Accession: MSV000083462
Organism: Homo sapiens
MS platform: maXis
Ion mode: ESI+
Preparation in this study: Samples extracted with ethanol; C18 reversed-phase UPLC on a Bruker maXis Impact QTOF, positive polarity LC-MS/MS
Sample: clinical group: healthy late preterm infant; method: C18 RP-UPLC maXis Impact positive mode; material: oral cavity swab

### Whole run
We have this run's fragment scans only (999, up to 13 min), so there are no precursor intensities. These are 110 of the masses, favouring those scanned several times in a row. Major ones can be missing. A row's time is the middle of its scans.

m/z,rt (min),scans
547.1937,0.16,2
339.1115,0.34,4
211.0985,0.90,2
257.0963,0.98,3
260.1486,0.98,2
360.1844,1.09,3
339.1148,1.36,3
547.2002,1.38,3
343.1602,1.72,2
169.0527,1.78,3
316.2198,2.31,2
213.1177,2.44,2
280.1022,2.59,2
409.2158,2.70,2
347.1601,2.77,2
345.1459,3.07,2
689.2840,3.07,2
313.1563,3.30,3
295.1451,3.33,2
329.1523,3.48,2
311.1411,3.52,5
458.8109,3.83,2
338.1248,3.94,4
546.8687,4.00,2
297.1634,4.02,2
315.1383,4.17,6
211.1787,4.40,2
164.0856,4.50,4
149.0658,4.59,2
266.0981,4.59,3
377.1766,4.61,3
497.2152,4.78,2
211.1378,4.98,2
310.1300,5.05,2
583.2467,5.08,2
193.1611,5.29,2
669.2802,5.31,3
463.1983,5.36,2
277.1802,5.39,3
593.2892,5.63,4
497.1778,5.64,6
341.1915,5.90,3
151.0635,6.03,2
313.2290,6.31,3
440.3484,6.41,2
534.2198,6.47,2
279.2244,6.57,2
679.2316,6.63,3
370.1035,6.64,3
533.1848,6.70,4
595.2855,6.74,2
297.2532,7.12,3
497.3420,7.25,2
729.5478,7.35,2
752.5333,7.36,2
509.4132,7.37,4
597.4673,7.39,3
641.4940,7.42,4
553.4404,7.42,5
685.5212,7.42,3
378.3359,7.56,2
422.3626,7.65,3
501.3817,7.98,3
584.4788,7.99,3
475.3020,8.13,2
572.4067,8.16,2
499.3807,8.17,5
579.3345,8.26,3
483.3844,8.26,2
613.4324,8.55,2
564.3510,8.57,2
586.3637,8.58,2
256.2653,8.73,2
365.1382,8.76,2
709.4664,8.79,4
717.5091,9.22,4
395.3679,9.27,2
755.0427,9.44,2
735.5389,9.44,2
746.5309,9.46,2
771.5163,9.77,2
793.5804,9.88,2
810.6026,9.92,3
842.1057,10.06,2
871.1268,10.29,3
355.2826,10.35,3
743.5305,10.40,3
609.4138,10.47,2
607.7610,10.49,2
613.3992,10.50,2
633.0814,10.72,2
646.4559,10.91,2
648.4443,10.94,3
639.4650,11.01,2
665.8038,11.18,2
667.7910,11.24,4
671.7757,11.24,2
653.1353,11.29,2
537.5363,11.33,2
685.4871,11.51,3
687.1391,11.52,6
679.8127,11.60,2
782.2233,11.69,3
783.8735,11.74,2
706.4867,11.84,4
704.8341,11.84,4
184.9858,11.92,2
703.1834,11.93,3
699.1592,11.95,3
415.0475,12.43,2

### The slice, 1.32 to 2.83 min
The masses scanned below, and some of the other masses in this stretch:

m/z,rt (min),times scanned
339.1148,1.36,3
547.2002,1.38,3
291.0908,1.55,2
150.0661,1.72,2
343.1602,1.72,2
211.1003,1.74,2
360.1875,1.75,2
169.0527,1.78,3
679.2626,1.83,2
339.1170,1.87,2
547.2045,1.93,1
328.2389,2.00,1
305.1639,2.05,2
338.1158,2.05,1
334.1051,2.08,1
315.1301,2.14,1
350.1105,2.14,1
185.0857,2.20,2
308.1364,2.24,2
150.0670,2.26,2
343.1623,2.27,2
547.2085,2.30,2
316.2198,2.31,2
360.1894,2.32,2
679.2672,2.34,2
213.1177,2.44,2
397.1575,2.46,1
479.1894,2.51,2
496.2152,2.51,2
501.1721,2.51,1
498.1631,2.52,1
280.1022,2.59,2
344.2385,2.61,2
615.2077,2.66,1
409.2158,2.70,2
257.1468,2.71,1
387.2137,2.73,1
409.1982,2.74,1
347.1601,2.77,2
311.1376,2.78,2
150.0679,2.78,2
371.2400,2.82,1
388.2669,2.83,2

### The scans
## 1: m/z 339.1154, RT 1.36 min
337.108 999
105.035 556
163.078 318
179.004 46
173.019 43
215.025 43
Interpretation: [M+Na]+ of C18H18O5; best candidate, uncertain: Diethylene glycol dibenzoate, O=C(OCCOCCOC(=O)c1ccccc1)c1ccccc1. The selected precursor is its M+2 isotope peak. Estimated probability 0.55.

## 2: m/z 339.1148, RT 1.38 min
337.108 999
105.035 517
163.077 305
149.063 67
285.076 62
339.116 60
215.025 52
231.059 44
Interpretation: [M+Na]+ of C18H18O5; best candidate, uncertain: Diethylene glycol dibenzoate, O=C(OCCOCCOC(=O)c1ccccc1)c1ccccc1. The selected precursor is its M+2 isotope peak. Estimated probability 0.56.

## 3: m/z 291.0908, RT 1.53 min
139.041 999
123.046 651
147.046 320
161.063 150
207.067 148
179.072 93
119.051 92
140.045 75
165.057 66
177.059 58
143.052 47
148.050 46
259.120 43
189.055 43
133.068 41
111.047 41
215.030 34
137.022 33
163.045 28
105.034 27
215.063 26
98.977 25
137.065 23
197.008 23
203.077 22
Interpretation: Ranked ion formulas (unconfirmed): C13H15N4O2S+ 0.36.

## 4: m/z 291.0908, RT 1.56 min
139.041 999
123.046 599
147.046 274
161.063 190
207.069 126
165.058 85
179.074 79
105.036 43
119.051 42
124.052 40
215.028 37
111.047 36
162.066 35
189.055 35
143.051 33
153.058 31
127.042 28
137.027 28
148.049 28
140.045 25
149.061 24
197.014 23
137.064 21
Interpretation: Ranked ion formulas (unconfirmed): C13H15N4O2S+ 0.28.

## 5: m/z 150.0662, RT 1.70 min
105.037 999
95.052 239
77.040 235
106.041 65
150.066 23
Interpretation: Likely formula C7H7N3O ([M+H]+, ion C7H8N3O+). Some main peaks are unassigned, so the spectrum may be mixed.

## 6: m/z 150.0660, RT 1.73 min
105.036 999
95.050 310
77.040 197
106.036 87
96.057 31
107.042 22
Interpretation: Likely formula C7H7N3O ([M+H]+, ion C7H8N3O+). Some main peaks are unassigned, so the spectrum may be mixed.

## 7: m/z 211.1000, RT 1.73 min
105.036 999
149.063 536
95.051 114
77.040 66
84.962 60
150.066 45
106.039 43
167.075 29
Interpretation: Ranked ion formulas (unconfirmed): C8H19O4S+ 0.28.

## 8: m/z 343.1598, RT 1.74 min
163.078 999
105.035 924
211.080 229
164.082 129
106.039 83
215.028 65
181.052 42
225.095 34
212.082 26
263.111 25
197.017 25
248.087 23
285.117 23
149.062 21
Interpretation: Ranked ion formulas (unconfirmed): C18H23N4OS+ 0.32.

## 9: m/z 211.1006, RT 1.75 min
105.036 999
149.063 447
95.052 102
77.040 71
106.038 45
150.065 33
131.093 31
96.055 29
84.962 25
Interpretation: Ranked ion formulas (unconfirmed): C8H19O4S+ 0.27.

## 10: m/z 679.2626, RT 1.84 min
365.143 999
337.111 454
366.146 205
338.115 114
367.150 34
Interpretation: Ranked ion formulas (unconfirmed): C33H43O15+ 0.27.

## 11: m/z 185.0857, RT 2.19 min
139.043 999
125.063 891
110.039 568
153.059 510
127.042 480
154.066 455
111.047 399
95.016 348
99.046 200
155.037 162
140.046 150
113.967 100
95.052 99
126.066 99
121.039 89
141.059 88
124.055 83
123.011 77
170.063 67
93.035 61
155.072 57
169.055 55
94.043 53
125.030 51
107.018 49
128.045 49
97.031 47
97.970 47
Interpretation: Neutral losses: CH4O to 153.059, C2H6O to 139.043.

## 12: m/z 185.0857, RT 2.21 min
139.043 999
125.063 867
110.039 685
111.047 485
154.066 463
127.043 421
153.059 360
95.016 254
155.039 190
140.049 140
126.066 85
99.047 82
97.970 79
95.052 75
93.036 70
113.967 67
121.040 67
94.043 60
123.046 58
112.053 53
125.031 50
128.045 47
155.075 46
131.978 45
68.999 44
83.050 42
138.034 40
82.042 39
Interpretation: Neutral losses: CH4O to 153.059, C2H6O to 139.043.

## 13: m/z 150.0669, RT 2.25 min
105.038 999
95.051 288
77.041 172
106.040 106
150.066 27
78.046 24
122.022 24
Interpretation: Likely formula C7H7N3O ([M+H]+, ion C7H8N3O+). Some main peaks are unassigned, so the spectrum may be mixed.

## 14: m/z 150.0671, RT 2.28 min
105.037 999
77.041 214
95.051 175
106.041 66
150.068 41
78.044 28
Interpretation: Likely formula C7H7N3O ([M+H]+, ion C7H8N3O+). Some main peaks are unassigned, so the spectrum may be mixed.

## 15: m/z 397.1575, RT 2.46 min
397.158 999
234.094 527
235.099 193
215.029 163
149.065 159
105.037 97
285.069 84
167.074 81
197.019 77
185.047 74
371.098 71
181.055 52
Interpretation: Ranked ion formulas (unconfirmed): C22H25N2O3S+ 0.30.

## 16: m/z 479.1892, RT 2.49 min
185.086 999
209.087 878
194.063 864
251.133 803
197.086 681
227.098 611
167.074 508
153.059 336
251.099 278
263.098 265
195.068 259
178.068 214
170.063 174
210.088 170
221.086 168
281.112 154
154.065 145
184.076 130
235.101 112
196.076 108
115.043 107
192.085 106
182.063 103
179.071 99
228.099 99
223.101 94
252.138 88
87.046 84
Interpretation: Fragments with one fitting formula: 87.046 C4H7O2+.

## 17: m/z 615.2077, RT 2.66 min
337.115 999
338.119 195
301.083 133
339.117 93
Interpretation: Ranked ion formulas (unconfirmed): C29H36NaO13+ 0.12.

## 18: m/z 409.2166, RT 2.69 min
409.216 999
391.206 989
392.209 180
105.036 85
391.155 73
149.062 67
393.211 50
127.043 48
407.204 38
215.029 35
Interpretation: Tentative composition C24H29N2O4+. Estimated probability 0.67.
Peak assignments: 409.216 = C24H29N2O4+ (precursor) | 391.206 = C24H27N2O3+ (H2O lost)

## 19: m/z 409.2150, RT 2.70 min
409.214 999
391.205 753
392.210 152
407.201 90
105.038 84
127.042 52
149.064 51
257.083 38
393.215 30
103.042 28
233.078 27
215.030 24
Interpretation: Tentative composition C22H30N2NaO4+. Another ion of the same compound would help confirm this.

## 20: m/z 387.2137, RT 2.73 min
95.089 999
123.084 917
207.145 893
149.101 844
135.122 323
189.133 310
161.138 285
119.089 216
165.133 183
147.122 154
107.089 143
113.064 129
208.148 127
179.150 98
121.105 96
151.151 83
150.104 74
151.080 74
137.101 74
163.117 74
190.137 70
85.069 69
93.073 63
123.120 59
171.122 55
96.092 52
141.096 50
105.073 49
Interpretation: Tentative composition C16H36O8P+. The call may need more than this one scan. Some main peaks are unassigned, so the spectrum may be mixed.

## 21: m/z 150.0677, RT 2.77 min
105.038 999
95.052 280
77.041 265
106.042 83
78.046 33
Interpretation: Tentative composition C7H8N3O+. A better scan would help confirm this. Some main peaks are unassigned, so the spectrum may be mixed.

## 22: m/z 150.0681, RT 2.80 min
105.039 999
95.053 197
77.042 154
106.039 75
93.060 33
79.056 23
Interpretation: Tentative composition C7H8N3O+. A better scan would help confirm this. Some main peaks are unassigned, so the spectrum may be mixed.

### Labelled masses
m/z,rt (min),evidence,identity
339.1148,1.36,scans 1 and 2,perhaps an isotope peak of C18H18NaO5+
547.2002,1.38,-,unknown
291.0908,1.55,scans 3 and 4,unknown
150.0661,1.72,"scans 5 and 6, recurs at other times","probably C7H7N3O [M+H]+ (the spectrum may be mixed) (perhaps background, or a peak's tail)"
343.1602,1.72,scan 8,unknown
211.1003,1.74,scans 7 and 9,unknown
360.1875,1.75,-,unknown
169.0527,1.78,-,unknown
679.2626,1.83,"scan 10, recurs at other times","unknown (perhaps background, or a peak's tail)"
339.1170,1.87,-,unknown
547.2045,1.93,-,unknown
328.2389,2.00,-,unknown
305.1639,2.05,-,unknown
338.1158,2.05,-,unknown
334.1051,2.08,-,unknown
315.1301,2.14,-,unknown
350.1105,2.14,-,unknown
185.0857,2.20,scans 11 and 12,unknown
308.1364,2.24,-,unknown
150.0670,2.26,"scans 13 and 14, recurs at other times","probably C7H7N3O [M+H]+ (the spectrum may be mixed) (perhaps background, or a peak's tail)"
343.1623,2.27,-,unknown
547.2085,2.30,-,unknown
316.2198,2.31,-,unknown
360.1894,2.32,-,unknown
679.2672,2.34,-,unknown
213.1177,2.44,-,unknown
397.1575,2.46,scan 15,unknown
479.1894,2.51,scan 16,unknown
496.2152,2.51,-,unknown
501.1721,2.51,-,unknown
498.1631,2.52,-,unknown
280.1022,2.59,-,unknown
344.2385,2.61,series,"likely an ethoxylated polymer, one of a series with steps of C2H4O"
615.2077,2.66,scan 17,unknown
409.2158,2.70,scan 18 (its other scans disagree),tentatively C24H29N2O4+
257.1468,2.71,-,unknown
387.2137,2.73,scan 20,tentatively C16H36O8P+ (the spectrum may be mixed)
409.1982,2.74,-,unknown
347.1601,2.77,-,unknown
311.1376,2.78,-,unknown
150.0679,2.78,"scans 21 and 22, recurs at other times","tentatively C7H8N3O+ (the spectrum may be mixed) (perhaps background, or a peak's tail)"
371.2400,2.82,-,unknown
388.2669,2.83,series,"likely an ethoxylated polymer, one of a series with steps of C2H4O"